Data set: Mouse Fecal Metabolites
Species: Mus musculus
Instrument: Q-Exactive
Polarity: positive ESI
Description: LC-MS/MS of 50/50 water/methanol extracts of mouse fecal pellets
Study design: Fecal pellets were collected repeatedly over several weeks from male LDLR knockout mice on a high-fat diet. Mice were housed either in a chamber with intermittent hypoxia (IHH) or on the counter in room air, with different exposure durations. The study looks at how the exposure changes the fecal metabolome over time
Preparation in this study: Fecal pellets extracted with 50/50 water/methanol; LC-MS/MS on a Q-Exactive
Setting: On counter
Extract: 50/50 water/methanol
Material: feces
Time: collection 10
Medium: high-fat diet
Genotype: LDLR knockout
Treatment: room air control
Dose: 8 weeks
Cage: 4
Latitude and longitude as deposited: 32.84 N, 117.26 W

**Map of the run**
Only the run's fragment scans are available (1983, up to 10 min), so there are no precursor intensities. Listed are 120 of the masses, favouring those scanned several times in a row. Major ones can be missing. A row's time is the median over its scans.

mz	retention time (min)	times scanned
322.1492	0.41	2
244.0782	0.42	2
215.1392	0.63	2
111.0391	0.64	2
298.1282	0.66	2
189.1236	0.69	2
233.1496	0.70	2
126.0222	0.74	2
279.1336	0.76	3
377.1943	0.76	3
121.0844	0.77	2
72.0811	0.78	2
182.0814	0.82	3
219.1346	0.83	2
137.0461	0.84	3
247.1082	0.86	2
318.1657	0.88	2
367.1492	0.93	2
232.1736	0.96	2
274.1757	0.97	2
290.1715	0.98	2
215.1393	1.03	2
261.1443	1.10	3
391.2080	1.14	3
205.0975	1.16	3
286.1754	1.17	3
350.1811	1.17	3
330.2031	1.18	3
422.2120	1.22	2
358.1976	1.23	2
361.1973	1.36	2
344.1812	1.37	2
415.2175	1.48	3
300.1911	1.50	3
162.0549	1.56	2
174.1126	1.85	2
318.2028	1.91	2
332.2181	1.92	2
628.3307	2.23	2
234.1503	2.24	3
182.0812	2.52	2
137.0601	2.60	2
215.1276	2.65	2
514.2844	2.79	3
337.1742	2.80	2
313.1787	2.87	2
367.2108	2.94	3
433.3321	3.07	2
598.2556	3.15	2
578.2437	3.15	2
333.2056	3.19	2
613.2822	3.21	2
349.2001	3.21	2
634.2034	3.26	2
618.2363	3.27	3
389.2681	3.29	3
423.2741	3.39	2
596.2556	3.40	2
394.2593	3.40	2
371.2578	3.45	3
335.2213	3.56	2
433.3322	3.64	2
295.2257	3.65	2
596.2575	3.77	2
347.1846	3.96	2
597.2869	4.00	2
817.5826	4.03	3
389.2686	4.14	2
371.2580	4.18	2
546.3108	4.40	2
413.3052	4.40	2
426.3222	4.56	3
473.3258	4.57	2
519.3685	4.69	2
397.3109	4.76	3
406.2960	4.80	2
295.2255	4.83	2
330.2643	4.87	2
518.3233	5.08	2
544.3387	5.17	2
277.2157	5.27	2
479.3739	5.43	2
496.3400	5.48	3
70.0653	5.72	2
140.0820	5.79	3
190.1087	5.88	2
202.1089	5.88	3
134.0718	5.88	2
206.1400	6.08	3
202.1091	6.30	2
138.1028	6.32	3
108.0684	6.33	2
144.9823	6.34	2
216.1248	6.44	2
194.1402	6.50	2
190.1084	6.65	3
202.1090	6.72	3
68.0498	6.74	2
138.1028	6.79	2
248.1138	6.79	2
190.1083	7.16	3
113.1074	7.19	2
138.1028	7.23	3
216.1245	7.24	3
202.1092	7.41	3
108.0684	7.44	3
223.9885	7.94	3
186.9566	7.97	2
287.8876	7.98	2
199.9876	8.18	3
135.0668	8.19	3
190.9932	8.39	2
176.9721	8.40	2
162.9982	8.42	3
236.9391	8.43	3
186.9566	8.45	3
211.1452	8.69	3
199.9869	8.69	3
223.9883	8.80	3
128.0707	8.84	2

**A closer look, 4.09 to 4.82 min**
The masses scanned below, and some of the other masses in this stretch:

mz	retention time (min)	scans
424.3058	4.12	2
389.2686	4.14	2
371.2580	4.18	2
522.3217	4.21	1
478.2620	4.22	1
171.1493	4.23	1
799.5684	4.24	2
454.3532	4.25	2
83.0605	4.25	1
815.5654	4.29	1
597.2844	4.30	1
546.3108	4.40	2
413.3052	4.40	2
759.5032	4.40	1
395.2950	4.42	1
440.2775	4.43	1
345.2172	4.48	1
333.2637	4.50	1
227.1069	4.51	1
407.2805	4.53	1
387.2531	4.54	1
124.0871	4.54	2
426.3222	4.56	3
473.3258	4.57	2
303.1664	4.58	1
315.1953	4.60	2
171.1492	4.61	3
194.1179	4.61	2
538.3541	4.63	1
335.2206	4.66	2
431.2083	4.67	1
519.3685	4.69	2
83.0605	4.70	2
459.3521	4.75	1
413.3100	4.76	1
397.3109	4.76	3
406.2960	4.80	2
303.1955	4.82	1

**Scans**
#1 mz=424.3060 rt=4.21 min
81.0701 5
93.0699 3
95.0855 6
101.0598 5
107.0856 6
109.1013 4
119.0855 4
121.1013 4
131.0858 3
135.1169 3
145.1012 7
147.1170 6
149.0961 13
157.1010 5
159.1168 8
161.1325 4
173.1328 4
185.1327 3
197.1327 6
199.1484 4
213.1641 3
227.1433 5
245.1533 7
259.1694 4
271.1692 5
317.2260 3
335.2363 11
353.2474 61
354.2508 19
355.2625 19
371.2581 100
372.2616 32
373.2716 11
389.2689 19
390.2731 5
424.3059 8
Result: Likely 3-Dehydrocholic acid, CC(CCC(=O)O)C1CCC2C3C(O)CC4CC(=O)CCC4(C)C3CC(O)C12C or a close isomer (C24H38O5, [M+NH4]+). (p = 0.85). Likely class: Steroids and steroid derivatives.
Assigned peaks:
- 424.3059 precursor
- 389.2689 C24H37O4+ (loss of H2O + NH3)
- 371.2581 C24H35O3+ (loss of 2 H2O + NH3)
- 353.2474 C24H33O2+
- 335.2363 C24H31O+
- 227.1433 C16H19O+
- 197.1327 C15H17+
- 159.1168 C12H15+
- 157.1010 C12H13+
- 149.0961 C10H13O+
- 147.1170 C11H15+
- 145.1012 C11H13+
- 121.1013 C9H13+
- 109.1013 C8H13+
- 107.0856 C8H11+
- 101.0598 C5H9O2+
- 95.0855 C7H11+
- 81.0701 C6H9+
Candidates for C24H38O5 [M+NH4]+, with the chance of each:
- 3-Dehydrocholic acid, CC(CCC(=O)O)C1CCC2C3C(O)CC4CC(=O)CCC4(C)C3CC(O)C12C: 38%
- none of these: 62%

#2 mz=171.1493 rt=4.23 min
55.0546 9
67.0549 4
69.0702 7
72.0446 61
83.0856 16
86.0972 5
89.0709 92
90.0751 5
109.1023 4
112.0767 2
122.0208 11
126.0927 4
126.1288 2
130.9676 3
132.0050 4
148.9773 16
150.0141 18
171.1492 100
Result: Tentatively 3-Cyclohexyl-1,1-dimethylurea, CN(C)C(=O)NC1CCCCC1 (C9H18N2O, [M+H]+). (p = 0.63). Likely class: Organic carbonic acids and derivatives.
Assigned peaks:
- 171.1492 precursor
- 109.1023 C8H13+ (loss of CH6N2O)
- 89.0709 C3H9N2O+ (loss of C6H10)
- 86.0972 C5H12N+ (loss of C4H7NO)
- 83.0856 C6H11+ (loss of C3H8N2O)
- 72.0446 C3H6NO+ (loss of C6H13N)
- 69.0702 C5H9+
- 55.0546 C4H7+
Candidates for C9H18N2O [M+H]+, with the chance of each:
- 3-Cyclohexyl-1,1-dimethylurea, CN(C)C(=O)NC1CCCCC1: 63%
- none of these: 37%

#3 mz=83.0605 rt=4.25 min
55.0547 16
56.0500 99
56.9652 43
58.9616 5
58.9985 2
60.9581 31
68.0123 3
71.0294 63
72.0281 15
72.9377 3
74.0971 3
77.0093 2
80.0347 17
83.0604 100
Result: The ion is C4H7N2+. This scan alone may not settle the call.

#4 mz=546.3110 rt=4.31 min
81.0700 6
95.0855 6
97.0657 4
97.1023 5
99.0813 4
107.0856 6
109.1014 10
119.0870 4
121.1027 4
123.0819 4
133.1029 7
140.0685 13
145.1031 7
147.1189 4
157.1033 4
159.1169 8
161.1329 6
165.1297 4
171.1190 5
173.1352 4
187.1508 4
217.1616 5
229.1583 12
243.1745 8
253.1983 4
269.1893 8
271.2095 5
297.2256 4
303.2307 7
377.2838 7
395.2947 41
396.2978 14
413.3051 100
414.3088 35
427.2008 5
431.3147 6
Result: Best ion formula, uncertain: C27H48NO8S+.

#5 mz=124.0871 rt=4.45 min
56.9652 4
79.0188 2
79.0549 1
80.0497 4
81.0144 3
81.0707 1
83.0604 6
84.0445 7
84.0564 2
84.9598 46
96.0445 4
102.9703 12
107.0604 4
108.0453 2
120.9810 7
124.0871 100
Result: The ion is C6H10N3+. May be an in-source fragment.

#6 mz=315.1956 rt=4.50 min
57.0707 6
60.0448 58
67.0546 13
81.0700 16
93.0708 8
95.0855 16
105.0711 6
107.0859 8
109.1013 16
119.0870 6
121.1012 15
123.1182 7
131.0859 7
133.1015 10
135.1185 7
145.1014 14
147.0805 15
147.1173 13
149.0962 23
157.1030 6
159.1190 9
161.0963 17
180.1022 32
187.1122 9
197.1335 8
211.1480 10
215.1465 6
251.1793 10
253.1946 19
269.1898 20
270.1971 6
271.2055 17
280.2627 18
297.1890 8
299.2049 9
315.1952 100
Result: The ion is C20H27O3+. (p = 0.99).
Assigned peaks:
- 315.1952 precursor
- 271.2055 C19H27O+ (loss of CO2)
- 269.1898 C19H25O+ (loss of CH2O2)
- 253.1946 C19H25+ (loss of CH2O3)
- 251.1793 C19H23+ (loss of CH2O2 + H2O)
- 211.1480 C16H19+
- 197.1335 C15H17+
- 187.1122 C13H15O+
- 161.0963 C11H13O+
- 149.0962 C10H13O+
- 147.1173 C11H15+
- 147.0805 C10H11O+
- 145.1014 C11H13+
- 133.1015 C10H13+
- 131.0859 C10H11+
- 121.1012 C9H13+
- 109.1013 C8H13+
- 107.0859 C8H11+
- 105.0711 C8H9+
- 95.0855 C7H11+
- 93.0708 C7H9+
- 81.0700 C6H9+
- 67.0546 C5H7+
- 57.0707 C4H9+

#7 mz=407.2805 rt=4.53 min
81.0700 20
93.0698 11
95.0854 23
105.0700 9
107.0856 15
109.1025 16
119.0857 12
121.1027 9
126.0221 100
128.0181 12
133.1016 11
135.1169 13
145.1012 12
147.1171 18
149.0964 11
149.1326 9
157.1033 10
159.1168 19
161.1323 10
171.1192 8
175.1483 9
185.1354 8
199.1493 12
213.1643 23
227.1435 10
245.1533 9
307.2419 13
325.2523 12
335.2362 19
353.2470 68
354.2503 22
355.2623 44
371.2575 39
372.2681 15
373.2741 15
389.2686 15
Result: C24H39O5+; most likely C24H38O5 as [M+H]+. No structure assigned. (p = 0.94). Likely class: Steroids and steroid derivatives.
Assigned peaks:
- 389.2686 C24H37O4+ (loss of H2O)
- 372.2681 C24H36O3+•
- 371.2575 C24H35O3+ (loss of 2 H2O)
- 353.2470 C24H33O2+ (loss of 3 H2O)
- 335.2362 C24H31O+
- 325.2523 C23H33O+
- 307.2419 C23H31+
- 245.1533 C16H21O2+
- 213.1643 C16H21+
- 199.1493 C15H19+
- 175.1483 C13H19+
- 161.1323 C12H17+
- 159.1168 C12H15+
- 149.1326 C11H17+
- 149.0964 C10H13O+
- 147.1171 C11H15+
- 145.1012 C11H13+
- 135.1169 C10H15+
- 133.1016 C10H13+
- 119.0857 C9H11+
- 107.0856 C8H11+
- 105.0700 C8H9+
- 95.0854 C7H11+
- 93.0698 C7H9+
- 81.0700 C6H9+

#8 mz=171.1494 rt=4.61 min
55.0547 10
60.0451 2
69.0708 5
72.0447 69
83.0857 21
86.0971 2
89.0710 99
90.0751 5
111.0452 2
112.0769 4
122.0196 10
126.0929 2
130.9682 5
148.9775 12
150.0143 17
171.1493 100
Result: Tentatively 3-Cyclohexyl-1,1-dimethylurea, CN(C)C(=O)NC1CCCCC1 (C9H18N2O, [M+H]+). (p = 0.62).
Assigned peaks:
- 171.1493 precursor
- 89.0710 C3H9N2O+ (loss of C6H10)
- 83.0857 C6H11+ (loss of C3H8N2O)
- 72.0447 C3H6NO+ (loss of C6H13N)
- 69.0708 C5H9+
- 55.0547 C4H7+
Candidates for C9H18N2O [M+H]+, with the chance of each:
- 3-Cyclohexyl-1,1-dimethylurea, CN(C)C(=O)NC1CCCCC1: 62%
- none of these: 38%

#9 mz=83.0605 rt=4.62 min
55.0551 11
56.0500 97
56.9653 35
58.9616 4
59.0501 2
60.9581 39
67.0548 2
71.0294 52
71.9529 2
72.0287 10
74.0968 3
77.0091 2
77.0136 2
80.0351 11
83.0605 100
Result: The ion is C4H7N2+. This scan alone may not settle the call.

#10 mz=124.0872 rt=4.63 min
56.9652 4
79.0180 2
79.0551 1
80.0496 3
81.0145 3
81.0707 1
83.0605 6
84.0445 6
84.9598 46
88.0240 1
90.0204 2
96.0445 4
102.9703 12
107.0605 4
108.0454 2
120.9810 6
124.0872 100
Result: Best ion formula, uncertain: C6H10N3+. This spectrum alone may not be enough to confirm it.

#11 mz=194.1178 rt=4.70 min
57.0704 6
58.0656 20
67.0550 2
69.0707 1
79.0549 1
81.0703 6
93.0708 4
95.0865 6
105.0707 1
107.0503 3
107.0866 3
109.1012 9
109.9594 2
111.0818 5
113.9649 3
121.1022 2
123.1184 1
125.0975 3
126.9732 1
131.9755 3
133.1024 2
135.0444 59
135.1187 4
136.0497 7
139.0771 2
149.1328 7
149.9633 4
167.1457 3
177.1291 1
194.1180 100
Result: C11H16NO2+; most likely C11H16NO2 as [M]+. No structure assigned. (p = 0.79).
Assigned peaks:
- 194.1180 precursor
- 135.0444 C8H7O2+ (loss of C3H9N)
- 109.1012 C8H13+ (loss of C3H3NO2)
- 107.0866 C8H11+ (loss of C3H5NO2)
- 107.0503 C7H7O+ (loss of C4H9NO)
- 95.0865 C7H11+ (loss of C4H5NO2)
- 93.0708 C7H9+
- 81.0703 C6H9+
- 58.0656 C3H8N+
- 57.0704 C4H9+
Candidates for C11H16NO2 [M]+, with the chance of each:
- (4-carboxyphenyl)methyl-trimethylazanium, C[N+](C)(C)Cc1ccc(C(=O)O)cc1: 46%
- none of these: 54%

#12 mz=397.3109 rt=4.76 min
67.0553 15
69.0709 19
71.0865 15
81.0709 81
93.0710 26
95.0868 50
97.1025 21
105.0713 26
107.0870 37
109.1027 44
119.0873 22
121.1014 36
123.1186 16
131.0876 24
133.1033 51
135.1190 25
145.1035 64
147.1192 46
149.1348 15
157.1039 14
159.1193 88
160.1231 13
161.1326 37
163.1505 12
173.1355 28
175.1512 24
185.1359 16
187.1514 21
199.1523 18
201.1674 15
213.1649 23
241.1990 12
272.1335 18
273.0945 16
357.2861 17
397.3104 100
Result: The ion is C27H41O2+. This scan alone may not settle the call. Some main peaks are unassigned, so the spectrum may be mixed.

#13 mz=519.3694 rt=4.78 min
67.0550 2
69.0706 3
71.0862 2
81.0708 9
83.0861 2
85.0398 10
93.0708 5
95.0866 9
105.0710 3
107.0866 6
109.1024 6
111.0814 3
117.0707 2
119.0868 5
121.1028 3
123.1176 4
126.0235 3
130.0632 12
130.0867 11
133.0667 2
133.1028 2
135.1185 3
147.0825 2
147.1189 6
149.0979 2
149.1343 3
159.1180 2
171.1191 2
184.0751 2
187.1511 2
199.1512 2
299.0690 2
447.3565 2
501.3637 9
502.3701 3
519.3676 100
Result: Fragments with one fitting formula: 159.1180 C12H15+, 130.0867 C6H12NO2+, 123.1176 C9H15+, 117.0707 C9H9+, 111.0814 C7H11O+, 107.0866 C8H11+, 105.0710 C8H9+, 95.0866 C7H11+, 93.0708 C7H9+, 85.0398 C3H5N2O+, 83.0861 C6H11+, 81.0708 C6H9+, 71.0862 C5H11+, 69.0706 C5H9+, 67.0550 C5H7+. No formula scored well. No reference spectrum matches.

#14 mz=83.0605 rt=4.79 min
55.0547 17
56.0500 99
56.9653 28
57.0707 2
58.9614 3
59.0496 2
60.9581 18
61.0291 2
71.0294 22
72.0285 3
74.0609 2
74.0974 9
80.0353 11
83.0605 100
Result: Tentatively Fomepizole, Cc1cn[nH]c1 (C4H6N2, [M+H]+). (p = 0.67). Likely class: Azoles.
Assigned peaks:
- 83.0605 precursor
- 56.0500 C3H6N+ (loss of HCN)
Candidates for C4H6N2 [M+H]+, with the chance of each:
- Fomepizole, Cc1cn[nH]c1: 67%
- 4-methylimidazole, Cc1cnc[nH]1: 7%
- none of these: 26%

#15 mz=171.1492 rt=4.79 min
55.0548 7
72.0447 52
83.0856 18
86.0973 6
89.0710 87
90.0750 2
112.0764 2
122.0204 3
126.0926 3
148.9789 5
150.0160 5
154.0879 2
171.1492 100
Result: C9H19N2O+; most likely C9H18N2O as [M+H]+. No structure assigned. (p = 0.88).
Assigned peaks:
- 171.1492 precursor
- 89.0710 C3H9N2O+ (loss of C6H10)
- 86.0973 C5H12N+ (loss of C4H7NO)
- 83.0856 C6H11+ (loss of C3H8N2O)
- 72.0447 C3H6NO+ (loss of C6H13N)
- 55.0548 C4H7+
Candidates for C9H18N2O [M+H]+, with the chance of each:
- 3-Cyclohexyl-1,1-dimethylurea, CN(C)C(=O)NC1CCCCC1: 16%
- none of these: 84%

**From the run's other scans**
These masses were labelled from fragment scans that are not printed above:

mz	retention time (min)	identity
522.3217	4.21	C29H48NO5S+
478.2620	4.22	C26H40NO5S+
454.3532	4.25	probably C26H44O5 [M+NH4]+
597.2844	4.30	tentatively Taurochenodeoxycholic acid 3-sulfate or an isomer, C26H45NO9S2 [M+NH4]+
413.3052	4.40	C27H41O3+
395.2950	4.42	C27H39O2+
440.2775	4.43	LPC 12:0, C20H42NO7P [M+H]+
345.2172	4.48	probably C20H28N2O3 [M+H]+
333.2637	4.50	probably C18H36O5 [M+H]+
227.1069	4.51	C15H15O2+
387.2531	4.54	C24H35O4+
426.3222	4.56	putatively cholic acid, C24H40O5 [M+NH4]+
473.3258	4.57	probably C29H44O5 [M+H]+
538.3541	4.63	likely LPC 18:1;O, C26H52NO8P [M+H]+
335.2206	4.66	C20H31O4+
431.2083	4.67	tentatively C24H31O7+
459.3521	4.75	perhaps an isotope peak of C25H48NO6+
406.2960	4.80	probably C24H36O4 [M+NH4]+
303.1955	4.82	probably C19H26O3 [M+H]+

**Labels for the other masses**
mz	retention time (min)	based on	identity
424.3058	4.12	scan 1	likely 3-Dehydrocholic acid or an isomer, C24H38O5 [M+NH4]+
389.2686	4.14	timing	probably [M+H-H2O]+ of the molecule that gives 424.3058 (likely 3-Dehydrocholic acid or an isomer)
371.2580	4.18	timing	probably [M+H-2H2O]+ of the molecule that gives 424.3058 (likely 3-Dehydrocholic acid or an isomer)
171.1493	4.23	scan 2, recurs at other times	tentatively 3-Cyclohexyl-1,1-dimethylurea, C9H18N2O [M+H]+ (perhaps background, or a peak's tail)
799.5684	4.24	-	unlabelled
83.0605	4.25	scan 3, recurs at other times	probably C4H7N2+ (perhaps background, or a peak's tail)
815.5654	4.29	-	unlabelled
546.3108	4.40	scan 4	tentatively C27H48NO8S+
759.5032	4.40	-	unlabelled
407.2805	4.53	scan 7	probably C24H38O5 [M+H]+
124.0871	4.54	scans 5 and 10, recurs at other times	probably C6H10N3+ (perhaps background, or a peak's tail)
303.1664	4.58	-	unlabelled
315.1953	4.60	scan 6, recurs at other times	C20H27O3+ (perhaps background, or a peak's tail)
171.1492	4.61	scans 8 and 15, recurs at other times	tentatively 3-Cyclohexyl-1,1-dimethylurea, C9H18N2O [M+H]+ (perhaps background, or a peak's tail)
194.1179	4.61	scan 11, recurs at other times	probably C11H16NO2 [M]+ (perhaps background, or a peak's tail)
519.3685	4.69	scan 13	unlabelled
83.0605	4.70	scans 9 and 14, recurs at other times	tentatively Fomepizole, C4H6N2 [M+H]+ (perhaps background, or a peak's tail)
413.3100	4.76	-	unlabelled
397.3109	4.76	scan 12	probably C27H41O2+ (the spectrum may be mixed)

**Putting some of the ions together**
- At 4.12 min, 3 masses probably come from one molecule, likely 3-Dehydrocholic acid or an isomer (C24H38O5): 424.3058 [M+NH4]+, 389.2686 [M+H-H2O]+ and 371.2580 [M+H-2H2O]+.